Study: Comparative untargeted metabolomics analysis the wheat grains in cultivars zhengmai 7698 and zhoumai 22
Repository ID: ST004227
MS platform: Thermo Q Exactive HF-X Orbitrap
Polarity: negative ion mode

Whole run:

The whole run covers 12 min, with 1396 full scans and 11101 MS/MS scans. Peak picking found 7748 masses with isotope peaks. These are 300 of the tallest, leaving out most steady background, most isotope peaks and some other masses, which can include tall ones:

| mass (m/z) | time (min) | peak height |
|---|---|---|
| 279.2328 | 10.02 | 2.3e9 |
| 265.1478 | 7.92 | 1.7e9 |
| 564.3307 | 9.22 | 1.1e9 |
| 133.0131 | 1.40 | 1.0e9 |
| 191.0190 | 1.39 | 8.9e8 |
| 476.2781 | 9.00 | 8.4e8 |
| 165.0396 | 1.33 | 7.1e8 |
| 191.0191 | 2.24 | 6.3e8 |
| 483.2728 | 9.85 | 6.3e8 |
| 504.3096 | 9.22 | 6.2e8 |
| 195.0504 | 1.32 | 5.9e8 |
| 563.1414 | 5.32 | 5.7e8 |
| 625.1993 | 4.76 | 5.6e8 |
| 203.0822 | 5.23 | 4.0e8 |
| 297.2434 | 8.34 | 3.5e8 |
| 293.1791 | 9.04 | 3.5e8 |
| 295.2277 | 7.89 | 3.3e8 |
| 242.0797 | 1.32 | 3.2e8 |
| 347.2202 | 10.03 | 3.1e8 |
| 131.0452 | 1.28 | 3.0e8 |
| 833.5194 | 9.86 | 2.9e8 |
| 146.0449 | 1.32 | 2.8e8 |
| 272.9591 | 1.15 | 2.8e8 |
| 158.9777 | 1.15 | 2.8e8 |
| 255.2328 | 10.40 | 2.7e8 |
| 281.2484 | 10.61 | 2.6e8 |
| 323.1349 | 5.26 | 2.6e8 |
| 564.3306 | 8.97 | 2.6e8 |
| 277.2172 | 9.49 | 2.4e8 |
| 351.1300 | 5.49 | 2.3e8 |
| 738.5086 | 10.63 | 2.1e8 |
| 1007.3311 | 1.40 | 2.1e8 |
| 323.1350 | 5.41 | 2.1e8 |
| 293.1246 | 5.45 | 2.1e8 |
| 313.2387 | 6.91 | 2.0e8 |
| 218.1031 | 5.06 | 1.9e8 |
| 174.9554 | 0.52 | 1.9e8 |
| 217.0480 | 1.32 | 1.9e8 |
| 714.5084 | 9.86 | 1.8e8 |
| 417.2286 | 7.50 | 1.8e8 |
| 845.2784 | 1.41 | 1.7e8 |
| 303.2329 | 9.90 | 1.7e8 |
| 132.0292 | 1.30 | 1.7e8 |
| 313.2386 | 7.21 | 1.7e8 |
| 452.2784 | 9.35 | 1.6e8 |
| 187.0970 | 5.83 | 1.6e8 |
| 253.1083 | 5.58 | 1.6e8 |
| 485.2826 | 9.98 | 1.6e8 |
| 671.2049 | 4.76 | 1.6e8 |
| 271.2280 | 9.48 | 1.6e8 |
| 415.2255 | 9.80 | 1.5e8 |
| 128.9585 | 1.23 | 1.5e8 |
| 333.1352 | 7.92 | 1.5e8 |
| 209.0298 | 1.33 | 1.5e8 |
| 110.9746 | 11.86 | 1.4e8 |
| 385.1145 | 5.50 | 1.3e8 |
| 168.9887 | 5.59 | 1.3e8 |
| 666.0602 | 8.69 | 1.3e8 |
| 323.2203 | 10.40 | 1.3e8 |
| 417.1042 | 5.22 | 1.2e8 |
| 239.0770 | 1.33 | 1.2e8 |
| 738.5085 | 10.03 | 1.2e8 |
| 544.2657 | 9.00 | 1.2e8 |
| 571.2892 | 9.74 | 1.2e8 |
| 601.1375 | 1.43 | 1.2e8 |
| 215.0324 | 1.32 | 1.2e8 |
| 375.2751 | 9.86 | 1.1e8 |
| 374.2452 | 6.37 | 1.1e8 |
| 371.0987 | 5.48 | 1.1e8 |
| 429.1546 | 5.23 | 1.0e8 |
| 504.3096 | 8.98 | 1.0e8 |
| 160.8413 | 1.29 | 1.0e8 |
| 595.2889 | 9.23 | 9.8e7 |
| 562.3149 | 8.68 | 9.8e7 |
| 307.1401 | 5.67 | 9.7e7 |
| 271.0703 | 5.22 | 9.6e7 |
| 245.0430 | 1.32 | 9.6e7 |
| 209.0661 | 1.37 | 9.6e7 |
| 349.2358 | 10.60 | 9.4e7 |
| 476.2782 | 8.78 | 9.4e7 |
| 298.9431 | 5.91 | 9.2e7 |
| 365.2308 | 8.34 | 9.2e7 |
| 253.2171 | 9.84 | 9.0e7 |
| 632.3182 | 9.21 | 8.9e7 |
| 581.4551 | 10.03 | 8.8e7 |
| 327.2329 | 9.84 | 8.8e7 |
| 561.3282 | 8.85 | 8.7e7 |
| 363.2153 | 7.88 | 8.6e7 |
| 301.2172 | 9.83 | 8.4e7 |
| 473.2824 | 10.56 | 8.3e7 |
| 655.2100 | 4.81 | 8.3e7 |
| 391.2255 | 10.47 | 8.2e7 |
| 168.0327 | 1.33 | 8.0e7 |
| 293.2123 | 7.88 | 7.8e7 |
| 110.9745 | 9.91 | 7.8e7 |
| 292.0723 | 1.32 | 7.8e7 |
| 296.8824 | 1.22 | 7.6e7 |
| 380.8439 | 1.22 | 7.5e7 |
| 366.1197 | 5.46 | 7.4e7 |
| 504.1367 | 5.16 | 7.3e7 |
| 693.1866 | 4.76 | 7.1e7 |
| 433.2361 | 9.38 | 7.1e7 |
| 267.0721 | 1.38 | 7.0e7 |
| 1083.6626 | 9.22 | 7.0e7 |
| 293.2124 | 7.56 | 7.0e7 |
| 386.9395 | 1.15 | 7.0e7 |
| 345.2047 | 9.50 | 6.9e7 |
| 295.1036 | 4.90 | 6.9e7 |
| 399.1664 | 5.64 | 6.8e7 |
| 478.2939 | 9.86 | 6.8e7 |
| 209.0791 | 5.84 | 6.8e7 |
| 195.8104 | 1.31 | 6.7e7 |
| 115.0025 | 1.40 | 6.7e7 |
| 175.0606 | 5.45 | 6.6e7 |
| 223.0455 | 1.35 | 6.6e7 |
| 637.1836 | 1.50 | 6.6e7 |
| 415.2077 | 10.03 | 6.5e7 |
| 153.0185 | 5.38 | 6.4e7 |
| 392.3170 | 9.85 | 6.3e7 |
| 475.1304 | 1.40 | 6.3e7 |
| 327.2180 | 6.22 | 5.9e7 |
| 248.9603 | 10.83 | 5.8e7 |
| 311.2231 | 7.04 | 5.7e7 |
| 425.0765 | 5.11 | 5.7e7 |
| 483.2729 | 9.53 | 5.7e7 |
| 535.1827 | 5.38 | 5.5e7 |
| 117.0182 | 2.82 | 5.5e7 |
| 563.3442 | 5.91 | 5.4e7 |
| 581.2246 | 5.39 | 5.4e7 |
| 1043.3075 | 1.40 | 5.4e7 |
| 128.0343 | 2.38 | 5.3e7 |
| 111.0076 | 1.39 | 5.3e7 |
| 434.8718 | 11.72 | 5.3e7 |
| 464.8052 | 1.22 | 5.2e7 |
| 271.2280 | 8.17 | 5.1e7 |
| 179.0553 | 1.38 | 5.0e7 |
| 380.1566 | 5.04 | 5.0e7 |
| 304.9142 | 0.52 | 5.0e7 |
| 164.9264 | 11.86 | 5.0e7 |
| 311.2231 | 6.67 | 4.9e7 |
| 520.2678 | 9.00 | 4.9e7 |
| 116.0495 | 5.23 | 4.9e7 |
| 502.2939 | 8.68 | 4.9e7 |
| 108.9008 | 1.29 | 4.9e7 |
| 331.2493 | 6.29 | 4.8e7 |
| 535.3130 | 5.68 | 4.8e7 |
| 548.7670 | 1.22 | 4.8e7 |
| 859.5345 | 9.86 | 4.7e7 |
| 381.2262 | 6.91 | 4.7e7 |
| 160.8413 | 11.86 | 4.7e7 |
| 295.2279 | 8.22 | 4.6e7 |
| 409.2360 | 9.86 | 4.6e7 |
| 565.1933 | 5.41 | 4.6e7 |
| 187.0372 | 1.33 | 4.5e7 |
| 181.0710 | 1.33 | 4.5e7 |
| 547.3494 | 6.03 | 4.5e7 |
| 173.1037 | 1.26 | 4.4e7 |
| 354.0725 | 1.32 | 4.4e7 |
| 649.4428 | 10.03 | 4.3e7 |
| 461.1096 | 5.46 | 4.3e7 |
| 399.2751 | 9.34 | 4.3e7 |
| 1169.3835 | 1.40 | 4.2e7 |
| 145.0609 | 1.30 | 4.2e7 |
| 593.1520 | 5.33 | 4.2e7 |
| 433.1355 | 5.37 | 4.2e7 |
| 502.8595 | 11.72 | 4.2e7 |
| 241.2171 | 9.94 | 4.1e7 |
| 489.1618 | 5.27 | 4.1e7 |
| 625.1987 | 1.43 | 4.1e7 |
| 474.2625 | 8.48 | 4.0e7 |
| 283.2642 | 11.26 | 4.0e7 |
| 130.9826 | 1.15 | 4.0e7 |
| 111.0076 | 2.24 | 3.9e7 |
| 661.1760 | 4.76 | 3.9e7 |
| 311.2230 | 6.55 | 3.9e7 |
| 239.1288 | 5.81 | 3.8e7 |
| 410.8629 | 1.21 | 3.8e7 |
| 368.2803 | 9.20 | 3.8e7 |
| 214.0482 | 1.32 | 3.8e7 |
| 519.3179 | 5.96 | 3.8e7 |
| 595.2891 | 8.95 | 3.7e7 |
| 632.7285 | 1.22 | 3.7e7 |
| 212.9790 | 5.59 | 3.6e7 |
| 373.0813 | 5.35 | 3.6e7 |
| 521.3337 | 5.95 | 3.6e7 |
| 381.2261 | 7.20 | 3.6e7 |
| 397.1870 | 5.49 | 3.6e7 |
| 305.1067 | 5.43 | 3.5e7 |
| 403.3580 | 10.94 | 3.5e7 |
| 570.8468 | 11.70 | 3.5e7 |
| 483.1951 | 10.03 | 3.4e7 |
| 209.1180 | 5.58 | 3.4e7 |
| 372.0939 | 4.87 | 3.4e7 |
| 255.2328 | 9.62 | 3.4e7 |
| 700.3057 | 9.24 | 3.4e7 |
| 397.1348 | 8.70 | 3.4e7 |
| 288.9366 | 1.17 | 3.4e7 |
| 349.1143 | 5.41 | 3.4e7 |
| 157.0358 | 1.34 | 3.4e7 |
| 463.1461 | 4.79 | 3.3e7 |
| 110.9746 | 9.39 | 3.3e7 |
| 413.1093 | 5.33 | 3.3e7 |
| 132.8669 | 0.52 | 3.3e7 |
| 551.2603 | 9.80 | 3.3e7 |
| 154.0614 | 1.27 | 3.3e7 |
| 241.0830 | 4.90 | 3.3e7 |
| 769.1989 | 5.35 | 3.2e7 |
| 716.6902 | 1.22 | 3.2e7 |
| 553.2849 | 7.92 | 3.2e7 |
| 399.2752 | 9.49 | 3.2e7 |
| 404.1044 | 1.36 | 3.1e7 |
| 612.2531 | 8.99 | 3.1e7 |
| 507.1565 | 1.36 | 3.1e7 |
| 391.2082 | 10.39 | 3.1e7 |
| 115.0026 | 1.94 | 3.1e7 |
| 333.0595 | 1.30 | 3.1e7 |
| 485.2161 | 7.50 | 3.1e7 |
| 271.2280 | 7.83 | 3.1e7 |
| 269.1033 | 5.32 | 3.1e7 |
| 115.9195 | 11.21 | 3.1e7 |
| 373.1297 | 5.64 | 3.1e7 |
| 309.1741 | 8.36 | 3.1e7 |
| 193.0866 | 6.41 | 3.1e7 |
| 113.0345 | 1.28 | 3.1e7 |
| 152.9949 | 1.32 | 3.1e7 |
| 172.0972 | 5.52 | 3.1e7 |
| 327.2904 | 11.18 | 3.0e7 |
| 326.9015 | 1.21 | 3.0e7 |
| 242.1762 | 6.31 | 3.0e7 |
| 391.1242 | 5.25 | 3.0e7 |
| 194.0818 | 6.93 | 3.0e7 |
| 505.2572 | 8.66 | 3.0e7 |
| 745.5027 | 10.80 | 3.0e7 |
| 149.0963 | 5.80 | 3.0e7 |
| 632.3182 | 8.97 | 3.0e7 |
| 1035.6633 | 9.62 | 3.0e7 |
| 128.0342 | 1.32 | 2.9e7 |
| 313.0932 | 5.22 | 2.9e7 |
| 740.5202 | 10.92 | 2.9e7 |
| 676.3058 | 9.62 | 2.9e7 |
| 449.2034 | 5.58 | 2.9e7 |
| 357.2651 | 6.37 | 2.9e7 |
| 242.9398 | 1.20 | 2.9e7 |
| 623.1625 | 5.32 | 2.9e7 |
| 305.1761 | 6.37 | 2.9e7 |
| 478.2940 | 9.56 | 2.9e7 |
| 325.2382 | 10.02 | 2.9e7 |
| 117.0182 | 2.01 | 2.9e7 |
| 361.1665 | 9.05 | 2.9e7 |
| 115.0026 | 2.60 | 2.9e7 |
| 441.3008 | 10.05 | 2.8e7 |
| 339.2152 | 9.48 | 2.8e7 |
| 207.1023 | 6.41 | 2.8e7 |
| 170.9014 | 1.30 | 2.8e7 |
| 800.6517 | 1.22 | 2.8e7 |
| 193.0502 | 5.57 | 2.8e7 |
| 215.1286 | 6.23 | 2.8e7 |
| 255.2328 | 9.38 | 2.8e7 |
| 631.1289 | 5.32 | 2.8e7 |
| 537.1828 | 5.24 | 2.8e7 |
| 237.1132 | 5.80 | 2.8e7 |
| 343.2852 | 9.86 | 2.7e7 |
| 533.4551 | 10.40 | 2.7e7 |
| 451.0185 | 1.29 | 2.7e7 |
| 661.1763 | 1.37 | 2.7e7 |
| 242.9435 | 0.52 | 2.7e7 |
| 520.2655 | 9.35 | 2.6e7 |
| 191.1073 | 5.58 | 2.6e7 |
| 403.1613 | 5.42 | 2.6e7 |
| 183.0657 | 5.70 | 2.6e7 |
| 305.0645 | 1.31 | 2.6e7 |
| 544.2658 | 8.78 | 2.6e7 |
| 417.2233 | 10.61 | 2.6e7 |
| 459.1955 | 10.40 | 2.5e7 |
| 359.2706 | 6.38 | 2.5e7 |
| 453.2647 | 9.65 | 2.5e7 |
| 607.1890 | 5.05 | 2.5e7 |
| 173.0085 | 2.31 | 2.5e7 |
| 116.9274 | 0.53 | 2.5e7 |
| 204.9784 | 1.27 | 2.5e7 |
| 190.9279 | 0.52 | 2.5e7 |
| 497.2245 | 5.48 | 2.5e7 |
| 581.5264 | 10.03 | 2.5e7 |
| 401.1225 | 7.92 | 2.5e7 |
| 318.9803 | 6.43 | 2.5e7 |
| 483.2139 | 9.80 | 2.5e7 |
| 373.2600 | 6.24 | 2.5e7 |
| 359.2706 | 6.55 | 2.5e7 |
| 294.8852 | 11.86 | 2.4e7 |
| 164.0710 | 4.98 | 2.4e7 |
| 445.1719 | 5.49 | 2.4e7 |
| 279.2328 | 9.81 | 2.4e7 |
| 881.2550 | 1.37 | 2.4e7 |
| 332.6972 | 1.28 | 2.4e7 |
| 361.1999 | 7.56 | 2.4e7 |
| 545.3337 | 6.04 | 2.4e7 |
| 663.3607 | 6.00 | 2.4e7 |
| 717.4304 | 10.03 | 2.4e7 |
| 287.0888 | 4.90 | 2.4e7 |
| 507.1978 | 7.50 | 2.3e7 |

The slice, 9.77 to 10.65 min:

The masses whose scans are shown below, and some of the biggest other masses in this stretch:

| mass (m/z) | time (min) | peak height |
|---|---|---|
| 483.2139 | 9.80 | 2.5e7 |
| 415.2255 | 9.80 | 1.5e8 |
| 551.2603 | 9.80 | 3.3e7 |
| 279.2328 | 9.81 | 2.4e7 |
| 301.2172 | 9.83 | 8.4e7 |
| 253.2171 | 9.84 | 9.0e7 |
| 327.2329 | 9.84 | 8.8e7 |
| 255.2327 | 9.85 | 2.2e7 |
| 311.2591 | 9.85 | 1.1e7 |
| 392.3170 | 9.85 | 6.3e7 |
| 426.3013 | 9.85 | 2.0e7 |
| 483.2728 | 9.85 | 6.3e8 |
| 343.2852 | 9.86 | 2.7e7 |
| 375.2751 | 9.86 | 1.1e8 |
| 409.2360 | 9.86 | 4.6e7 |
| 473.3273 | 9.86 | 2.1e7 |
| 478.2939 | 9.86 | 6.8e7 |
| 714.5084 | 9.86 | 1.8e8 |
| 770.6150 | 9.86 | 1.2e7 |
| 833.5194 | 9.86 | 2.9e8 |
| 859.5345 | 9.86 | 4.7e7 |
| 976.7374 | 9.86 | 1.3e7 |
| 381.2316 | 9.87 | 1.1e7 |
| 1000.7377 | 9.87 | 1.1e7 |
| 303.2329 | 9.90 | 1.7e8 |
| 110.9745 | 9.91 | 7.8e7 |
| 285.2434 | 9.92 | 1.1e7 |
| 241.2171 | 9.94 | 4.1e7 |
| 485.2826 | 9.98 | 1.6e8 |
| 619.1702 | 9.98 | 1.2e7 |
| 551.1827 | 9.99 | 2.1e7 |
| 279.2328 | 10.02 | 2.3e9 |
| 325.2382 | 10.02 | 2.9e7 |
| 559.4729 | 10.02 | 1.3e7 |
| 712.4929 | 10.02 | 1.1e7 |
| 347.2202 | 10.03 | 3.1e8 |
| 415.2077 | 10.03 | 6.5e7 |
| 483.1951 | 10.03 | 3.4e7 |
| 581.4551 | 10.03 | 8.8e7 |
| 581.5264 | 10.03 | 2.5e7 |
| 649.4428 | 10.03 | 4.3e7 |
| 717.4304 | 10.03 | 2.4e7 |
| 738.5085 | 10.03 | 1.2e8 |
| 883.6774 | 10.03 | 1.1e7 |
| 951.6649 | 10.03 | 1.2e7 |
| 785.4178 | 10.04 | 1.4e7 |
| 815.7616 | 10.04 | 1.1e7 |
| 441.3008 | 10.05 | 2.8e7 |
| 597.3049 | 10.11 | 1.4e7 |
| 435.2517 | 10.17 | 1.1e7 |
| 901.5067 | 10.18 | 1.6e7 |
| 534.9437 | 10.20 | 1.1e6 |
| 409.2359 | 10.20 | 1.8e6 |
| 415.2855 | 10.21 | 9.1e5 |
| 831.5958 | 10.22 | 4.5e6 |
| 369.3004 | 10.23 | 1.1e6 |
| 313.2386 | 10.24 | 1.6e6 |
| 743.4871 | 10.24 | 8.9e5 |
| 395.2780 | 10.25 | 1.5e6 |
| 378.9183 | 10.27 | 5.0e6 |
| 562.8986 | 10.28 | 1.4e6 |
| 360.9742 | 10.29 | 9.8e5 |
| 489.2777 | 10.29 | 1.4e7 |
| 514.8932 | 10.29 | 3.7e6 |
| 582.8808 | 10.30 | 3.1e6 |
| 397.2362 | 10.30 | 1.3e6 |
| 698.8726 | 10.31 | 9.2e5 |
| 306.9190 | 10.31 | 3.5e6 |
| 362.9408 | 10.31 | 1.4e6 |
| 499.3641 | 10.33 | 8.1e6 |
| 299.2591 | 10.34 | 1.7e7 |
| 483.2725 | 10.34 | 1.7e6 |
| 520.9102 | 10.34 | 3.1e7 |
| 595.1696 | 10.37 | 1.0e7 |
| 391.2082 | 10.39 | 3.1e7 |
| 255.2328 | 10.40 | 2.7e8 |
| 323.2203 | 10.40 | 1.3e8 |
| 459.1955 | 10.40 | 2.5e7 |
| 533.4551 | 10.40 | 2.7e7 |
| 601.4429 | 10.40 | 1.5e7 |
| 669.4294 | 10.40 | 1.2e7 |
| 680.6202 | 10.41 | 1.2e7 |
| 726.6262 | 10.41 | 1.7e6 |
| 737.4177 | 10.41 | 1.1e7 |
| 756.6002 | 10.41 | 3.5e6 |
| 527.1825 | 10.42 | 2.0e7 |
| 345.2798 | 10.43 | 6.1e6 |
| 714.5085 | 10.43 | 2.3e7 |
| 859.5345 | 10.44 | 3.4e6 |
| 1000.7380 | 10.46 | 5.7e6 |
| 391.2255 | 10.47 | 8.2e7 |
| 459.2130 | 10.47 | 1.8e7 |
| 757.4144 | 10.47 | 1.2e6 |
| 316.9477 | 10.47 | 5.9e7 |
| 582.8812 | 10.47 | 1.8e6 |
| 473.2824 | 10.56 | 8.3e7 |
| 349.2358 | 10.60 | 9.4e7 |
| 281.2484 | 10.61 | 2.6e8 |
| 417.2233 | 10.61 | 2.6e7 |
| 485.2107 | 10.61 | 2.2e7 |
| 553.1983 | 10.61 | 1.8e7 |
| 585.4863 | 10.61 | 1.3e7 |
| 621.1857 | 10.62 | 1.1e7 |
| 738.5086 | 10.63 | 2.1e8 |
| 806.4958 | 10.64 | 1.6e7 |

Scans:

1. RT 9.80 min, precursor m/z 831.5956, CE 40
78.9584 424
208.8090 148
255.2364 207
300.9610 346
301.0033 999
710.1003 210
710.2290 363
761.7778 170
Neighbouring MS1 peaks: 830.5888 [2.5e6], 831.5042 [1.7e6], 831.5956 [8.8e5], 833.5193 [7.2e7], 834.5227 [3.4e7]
Best ion formula, uncertain: C45H85NO10P-. What was isolated is the M+1 isotope of that ion. The spectrum may be mixed.

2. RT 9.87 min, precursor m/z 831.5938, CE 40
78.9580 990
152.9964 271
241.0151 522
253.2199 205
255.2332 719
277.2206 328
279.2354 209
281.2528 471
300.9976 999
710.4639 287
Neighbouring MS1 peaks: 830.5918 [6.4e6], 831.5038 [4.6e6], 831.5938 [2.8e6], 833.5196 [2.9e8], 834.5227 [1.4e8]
Best ion formula, uncertain: C45H85NO10P-. What was isolated is the M+1 isotope of that ion. The spectrum may be mixed.

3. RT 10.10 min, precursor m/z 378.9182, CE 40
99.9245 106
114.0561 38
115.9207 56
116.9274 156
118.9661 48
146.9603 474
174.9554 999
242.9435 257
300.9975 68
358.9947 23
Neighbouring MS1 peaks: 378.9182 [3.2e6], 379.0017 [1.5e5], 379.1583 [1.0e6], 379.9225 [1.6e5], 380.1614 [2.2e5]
Reads as inorganic or metal-containing ion. (p = 0.80)

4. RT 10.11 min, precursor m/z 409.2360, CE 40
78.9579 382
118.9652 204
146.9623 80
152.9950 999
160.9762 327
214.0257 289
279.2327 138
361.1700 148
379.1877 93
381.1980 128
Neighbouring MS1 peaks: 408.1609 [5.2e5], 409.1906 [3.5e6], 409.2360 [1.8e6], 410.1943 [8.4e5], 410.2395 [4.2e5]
Likely the lipid LPA 16:0 (C19H39O7P, [M-H]-). (p = 0.84) The spectrum may be mixed.
Peaks:
  m/z 78.9579 O3P-
  m/z 152.9950 C3H6O5P-
  m/z 379.1877 C17H32O7P-

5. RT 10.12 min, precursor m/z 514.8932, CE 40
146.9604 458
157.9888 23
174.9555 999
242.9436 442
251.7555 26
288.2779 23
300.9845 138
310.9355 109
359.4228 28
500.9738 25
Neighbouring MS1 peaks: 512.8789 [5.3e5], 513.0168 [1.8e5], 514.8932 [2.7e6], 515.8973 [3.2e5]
Reads as inorganic or metal-containing ion. This scan alone may not settle the call. (p = 0.78)

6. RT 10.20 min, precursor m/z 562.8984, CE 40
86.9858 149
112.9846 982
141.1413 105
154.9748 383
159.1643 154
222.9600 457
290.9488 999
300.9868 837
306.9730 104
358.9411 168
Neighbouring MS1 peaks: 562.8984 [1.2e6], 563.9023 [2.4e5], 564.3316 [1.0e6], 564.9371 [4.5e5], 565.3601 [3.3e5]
Reads as inorganic or metal-containing ion. (p = 0.80)

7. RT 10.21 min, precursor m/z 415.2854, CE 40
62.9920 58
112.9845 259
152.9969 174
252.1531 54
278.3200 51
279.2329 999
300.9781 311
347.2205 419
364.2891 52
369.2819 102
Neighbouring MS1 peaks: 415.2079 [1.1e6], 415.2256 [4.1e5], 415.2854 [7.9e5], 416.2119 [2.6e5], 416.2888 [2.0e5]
Ion formula C26H39O4-; adduct and structure open. This ion alone may not settle the call. The spectrum may be mixed.

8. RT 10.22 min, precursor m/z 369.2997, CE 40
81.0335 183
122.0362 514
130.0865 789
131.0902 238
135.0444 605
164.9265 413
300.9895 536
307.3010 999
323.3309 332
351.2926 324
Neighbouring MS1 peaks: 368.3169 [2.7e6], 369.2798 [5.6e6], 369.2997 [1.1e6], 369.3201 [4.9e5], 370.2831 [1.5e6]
Best ion formula, uncertain: C22H41O4-. The spectrum may be mixed.

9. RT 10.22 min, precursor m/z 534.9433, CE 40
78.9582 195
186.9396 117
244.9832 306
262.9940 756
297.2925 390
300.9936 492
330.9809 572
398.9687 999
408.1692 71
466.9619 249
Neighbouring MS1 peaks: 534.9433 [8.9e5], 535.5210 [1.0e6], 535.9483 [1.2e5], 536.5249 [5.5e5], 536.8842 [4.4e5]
Reads as inorganic or metal-containing ion. (p = 0.80) The spectrum may be mixed.

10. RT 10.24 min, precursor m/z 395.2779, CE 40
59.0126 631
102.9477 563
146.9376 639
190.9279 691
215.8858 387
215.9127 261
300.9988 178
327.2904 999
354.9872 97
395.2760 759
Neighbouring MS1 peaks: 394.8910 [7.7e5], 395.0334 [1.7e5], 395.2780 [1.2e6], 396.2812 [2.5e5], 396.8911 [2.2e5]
Best ion formula, uncertain: C21H40NaO5-. This ion alone may not settle the call. Much of the strong signal is not assigned to this ion.

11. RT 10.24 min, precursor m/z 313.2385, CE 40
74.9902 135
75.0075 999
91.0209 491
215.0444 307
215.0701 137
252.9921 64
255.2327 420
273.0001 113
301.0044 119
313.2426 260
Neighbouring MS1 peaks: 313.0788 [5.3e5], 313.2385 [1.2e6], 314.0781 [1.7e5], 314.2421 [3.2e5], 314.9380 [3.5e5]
Ion formula C18H33O4-; adduct and structure open. This scan alone may not settle the call.

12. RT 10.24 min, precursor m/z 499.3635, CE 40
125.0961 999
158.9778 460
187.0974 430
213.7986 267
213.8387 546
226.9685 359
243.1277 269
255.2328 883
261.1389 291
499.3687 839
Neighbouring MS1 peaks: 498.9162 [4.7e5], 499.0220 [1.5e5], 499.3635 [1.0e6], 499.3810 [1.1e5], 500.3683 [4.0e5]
No formula scored well. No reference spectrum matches.

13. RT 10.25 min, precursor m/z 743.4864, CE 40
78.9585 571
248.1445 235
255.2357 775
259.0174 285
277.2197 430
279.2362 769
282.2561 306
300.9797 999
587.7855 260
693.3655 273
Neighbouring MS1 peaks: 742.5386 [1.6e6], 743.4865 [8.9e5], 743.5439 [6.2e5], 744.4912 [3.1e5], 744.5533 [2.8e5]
Best ion formula, uncertain: C40H72O10P-. Much of the strong signal is not assigned to this ion.

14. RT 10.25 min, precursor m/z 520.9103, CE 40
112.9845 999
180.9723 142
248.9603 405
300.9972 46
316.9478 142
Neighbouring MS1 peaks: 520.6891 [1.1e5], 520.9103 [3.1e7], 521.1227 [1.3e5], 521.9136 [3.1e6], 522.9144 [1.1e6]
Reads as inorganic or metal-containing ion. (p = 0.80)

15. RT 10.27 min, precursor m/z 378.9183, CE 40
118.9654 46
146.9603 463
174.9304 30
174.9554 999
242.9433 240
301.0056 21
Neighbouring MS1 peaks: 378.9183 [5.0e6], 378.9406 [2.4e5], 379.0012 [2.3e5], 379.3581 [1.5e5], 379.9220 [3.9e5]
Reads as inorganic or metal-containing ion. (p = 0.80)

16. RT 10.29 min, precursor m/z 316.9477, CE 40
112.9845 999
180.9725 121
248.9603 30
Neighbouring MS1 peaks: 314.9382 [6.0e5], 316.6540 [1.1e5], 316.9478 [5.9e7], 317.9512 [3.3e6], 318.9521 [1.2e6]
Probably not a sample metabolite as such: salt cluster ion, C5HO6F6Na2-. (p = 0.95)

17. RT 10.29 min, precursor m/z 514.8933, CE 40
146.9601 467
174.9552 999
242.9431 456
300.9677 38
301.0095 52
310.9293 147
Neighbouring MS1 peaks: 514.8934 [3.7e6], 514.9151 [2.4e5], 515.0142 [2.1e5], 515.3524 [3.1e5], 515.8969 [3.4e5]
Reads as inorganic or metal-containing ion. This scan alone may not settle the call. (p = 0.78)

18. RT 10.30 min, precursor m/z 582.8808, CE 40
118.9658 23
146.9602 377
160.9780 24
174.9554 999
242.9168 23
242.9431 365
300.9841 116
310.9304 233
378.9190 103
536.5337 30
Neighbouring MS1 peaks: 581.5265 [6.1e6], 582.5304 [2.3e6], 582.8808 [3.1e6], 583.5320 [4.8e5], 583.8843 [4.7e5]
Reads as inorganic or metal-containing ion. (p = 0.80)

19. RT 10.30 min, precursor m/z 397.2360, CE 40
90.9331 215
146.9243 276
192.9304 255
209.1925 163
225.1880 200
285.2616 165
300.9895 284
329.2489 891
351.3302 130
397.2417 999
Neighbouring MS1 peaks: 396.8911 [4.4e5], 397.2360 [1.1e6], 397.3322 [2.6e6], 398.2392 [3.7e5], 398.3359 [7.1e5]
Best ion formula, uncertain: C23H34NaO4-. This ion alone may not settle the call. The spectrum may be mixed.

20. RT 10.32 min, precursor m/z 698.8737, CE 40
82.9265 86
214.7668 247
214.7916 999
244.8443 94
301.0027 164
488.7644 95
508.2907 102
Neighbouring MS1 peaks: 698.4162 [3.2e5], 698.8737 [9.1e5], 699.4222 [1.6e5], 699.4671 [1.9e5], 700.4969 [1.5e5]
Reads as inorganic or metal-containing ion. (p = 0.65)

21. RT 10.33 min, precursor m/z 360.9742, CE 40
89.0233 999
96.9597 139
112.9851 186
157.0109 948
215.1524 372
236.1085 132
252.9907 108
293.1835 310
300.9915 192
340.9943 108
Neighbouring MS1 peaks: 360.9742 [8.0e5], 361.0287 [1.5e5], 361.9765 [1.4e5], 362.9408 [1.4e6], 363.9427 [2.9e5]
No formula scored well. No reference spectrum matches.

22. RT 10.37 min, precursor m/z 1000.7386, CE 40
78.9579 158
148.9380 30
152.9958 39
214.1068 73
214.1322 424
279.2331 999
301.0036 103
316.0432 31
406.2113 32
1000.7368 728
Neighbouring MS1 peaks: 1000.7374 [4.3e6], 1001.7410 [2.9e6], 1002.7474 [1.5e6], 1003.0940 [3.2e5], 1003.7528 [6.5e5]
Best ion formula, uncertain: C59H103NO9P-.

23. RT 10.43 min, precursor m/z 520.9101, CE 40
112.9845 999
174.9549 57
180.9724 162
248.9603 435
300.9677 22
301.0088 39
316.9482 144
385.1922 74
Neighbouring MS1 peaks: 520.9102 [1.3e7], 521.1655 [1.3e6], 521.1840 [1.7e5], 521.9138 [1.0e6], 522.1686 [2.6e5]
Reads as inorganic or metal-containing ion. (p = 0.80)

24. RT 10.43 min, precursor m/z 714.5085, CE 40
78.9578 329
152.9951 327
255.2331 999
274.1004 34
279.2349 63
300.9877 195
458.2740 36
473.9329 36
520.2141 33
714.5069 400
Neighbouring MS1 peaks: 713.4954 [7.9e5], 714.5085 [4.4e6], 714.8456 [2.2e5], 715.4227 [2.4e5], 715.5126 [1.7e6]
Ion formula C39H73NO8P-; adduct and structure open. This scan alone may not settle the call.

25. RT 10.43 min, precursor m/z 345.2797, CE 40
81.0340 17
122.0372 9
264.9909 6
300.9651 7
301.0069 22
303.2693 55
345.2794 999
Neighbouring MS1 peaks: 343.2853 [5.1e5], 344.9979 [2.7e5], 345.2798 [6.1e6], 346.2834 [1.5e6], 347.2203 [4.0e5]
Ion formula C23H37O2-; adduct and structure open.

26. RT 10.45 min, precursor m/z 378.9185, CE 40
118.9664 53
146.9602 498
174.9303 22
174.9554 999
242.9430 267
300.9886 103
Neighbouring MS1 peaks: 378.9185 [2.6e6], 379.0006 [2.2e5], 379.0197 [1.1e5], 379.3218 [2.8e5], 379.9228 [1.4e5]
Reads as inorganic or metal-containing ion. (p = 0.80)

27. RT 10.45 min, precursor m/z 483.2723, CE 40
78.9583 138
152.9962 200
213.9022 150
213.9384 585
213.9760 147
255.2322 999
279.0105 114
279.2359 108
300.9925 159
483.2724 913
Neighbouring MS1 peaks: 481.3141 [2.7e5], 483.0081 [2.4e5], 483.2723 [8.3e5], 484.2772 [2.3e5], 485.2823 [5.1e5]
Best ion formula, uncertain: C22H44O9P-.

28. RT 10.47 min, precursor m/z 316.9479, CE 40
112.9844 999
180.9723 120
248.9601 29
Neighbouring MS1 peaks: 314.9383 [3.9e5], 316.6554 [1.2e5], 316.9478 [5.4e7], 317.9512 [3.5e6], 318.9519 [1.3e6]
Probably not a sample metabolite as such: salt cluster ion, C5HO6F6Na2-. (p = 0.95)

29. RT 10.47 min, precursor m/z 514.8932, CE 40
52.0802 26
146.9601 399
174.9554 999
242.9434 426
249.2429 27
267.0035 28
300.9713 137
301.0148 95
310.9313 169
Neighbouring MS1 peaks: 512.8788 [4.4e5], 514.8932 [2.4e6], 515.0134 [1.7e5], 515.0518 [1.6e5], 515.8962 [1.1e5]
Reads as inorganic or metal-containing ion. (p = 0.80)

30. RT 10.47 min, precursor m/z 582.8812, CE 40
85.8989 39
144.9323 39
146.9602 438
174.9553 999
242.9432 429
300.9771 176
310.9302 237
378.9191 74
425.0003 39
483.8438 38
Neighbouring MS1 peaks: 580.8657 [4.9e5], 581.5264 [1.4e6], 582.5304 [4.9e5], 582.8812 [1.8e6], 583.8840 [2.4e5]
Reads as inorganic or metal-containing ion. (p = 0.80)

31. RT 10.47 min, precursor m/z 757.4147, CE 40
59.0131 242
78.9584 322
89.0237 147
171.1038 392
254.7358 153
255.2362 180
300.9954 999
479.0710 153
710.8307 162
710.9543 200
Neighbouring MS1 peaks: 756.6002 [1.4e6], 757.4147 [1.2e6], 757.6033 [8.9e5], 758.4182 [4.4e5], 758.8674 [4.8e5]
No formula scored well. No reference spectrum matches.

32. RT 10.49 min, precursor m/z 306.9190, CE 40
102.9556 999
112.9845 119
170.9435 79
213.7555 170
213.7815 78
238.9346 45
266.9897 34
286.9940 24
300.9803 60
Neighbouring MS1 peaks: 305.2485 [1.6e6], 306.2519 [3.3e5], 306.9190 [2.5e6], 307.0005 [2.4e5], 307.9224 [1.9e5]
Reads as inorganic or metal-containing ion. (p = 0.80)

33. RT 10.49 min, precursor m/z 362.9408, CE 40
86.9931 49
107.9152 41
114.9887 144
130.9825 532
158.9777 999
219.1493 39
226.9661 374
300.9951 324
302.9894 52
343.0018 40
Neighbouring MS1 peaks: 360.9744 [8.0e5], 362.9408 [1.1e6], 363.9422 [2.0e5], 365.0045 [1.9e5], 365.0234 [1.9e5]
Reads as inorganic or metal-containing ion. (p = 0.80)

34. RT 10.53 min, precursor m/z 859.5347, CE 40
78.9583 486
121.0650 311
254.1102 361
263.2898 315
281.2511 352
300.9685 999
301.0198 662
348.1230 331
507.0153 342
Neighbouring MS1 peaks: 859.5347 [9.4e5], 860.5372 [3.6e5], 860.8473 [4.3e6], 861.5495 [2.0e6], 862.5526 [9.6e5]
Best ion formula, uncertain: C45H80O13P-.

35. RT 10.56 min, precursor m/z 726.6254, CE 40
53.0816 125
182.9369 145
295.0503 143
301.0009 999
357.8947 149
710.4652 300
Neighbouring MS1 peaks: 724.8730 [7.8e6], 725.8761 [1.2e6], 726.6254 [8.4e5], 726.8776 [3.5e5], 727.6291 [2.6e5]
Best ion formula, uncertain: C43H84NO7-. This ion alone may not settle the call. The spectrum may be mixed.

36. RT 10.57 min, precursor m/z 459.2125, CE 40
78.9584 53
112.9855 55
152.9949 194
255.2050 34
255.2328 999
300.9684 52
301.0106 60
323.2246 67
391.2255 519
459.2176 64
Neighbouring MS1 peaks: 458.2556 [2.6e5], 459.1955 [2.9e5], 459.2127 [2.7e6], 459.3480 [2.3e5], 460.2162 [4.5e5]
Best ion formula, uncertain: C20H37NaO8P-. This ion alone may not settle the call.

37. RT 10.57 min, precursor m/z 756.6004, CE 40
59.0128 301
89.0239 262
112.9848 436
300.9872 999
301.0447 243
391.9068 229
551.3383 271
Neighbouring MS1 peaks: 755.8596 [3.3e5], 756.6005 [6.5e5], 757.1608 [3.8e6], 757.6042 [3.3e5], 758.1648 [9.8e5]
Best ion formula, uncertain: C43H82NO9-. This scan alone may not settle the call. The spectrum may be mixed.

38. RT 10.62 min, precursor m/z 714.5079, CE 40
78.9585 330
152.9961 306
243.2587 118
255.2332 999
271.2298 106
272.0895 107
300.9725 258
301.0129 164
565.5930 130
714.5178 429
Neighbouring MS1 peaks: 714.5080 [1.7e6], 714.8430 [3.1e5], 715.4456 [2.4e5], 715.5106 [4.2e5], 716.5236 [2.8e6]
Ion formula C39H73NO8P-; adduct and structure open. This scan alone may not settle the call.

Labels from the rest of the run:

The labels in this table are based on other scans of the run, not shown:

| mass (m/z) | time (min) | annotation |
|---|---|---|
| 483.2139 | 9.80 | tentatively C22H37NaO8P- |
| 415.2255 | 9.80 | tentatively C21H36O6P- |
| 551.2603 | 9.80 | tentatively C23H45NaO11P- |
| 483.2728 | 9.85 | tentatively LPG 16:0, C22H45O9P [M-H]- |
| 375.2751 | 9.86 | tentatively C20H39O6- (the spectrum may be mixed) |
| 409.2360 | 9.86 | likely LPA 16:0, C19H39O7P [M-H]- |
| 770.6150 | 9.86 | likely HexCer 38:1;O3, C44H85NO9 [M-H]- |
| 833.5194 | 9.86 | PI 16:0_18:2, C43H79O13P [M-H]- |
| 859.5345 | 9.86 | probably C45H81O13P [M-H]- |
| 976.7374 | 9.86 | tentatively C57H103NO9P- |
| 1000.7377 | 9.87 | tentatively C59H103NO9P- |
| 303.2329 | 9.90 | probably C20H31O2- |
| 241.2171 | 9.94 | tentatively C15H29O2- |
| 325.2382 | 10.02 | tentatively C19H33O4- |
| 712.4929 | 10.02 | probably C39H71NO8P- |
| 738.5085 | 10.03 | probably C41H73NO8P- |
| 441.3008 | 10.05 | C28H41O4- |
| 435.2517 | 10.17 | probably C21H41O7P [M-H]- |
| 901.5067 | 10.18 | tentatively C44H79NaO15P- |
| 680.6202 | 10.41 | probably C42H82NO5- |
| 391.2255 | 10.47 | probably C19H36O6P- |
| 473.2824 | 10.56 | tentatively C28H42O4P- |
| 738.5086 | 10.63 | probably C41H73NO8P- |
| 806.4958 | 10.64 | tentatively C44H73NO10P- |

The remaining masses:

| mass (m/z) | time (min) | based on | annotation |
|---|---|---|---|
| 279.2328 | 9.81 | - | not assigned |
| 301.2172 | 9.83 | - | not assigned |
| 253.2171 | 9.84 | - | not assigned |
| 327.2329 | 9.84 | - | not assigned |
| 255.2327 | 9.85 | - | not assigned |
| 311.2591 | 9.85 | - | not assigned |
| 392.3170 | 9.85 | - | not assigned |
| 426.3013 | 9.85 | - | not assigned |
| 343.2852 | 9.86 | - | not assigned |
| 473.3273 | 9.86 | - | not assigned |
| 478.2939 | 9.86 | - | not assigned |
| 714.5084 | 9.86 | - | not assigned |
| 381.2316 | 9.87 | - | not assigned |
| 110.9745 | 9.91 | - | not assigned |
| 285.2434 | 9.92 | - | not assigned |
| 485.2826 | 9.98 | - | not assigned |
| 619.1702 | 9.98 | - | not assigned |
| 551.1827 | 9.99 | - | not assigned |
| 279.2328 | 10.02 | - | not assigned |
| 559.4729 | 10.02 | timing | probably [2M-H]- of the molecule that gives 325.2382 (tentatively C18H32O2) |
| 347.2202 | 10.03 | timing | probably [M-H+HCOONa]- of the molecule that gives 325.2382 (tentatively C18H32O2) |
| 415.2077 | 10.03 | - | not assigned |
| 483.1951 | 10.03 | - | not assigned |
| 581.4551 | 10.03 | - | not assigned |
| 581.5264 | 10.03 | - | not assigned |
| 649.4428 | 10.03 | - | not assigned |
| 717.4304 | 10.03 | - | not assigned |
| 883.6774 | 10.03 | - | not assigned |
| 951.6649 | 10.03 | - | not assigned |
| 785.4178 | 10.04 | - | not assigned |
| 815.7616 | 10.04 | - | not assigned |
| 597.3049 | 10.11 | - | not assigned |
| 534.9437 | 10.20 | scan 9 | probably an inorganic or metal-containing ion |
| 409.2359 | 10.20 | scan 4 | likely LPA 16:0, C19H39O7P [M-H]- (the spectrum may be mixed) |
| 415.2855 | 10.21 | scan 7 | probably C26H39O4- (the spectrum may be mixed) |
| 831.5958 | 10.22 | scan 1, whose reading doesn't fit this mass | not assigned |
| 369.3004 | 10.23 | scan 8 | tentatively C22H41O4- (the spectrum may be mixed) |
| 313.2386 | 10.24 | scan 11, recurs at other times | probably C18H33O4- (perhaps background, or a peak's tail) |
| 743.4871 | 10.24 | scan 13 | tentatively C40H72O10P- (the spectrum may be mixed) |
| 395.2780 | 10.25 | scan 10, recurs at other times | tentatively C21H40NaO5- (the spectrum may be mixed) (perhaps background, or a peak's tail) |
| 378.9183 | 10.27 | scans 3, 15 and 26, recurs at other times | probably an inorganic or metal-containing ion (perhaps background, or a peak's tail) |
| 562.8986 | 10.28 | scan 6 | probably an inorganic or metal-containing ion |
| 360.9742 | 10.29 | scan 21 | not assigned |
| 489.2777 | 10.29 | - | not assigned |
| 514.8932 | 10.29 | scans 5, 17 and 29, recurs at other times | probably an inorganic or metal-containing ion (perhaps background, or a peak's tail) |
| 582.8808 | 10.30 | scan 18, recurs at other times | probably an inorganic or metal-containing ion (perhaps background, or a peak's tail) |
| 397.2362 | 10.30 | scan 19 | tentatively C23H34NaO4- (the spectrum may be mixed) |
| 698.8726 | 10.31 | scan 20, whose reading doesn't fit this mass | not assigned |
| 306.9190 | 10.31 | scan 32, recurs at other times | probably an inorganic or metal-containing ion (perhaps background, or a peak's tail) |
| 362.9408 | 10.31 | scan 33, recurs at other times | probably an inorganic or metal-containing ion (perhaps background, or a peak's tail) |
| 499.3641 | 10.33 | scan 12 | not assigned |
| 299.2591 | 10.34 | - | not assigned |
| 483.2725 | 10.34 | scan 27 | tentatively C22H44O9P- |
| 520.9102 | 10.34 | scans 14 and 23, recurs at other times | probably an inorganic or metal-containing ion (perhaps background, or a peak's tail) |
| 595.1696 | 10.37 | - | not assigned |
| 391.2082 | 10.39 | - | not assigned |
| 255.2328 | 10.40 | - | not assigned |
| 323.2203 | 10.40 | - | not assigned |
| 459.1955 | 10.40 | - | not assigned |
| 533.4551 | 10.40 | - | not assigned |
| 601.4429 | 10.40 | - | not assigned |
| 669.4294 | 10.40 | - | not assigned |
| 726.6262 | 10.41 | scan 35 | tentatively C43H84NO7- (the spectrum may be mixed) |
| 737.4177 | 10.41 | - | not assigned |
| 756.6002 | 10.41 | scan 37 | tentatively C43H82NO9- (the spectrum may be mixed) |
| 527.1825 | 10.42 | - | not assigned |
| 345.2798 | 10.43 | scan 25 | probably C23H37O2- |
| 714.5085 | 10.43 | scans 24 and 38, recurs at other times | probably C39H73NO8P- (perhaps background, or a peak's tail) |
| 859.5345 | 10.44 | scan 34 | tentatively C45H80O13P- |
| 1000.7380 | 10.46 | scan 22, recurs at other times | tentatively C59H103NO9P- (perhaps background, or a peak's tail) |
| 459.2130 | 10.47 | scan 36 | tentatively C20H37NaO8P- |
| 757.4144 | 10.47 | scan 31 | not assigned |
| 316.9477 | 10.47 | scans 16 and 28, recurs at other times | probably a salt cluster ion (perhaps background, or a peak's tail) |
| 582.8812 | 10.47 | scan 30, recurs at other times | probably an inorganic or metal-containing ion (perhaps background, or a peak's tail) |
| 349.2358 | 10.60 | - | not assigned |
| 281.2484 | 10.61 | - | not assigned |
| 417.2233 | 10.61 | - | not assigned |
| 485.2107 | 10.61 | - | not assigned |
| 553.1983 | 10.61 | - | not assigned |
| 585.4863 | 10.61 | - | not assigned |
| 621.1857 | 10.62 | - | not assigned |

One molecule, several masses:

- At 10.02 min, 3 masses probably come from one molecule, C18H32O2: 325.2382 [M+HCOO]-, 347.2202 [M-H+HCOONa]- and 559.4729 [2M-H]-.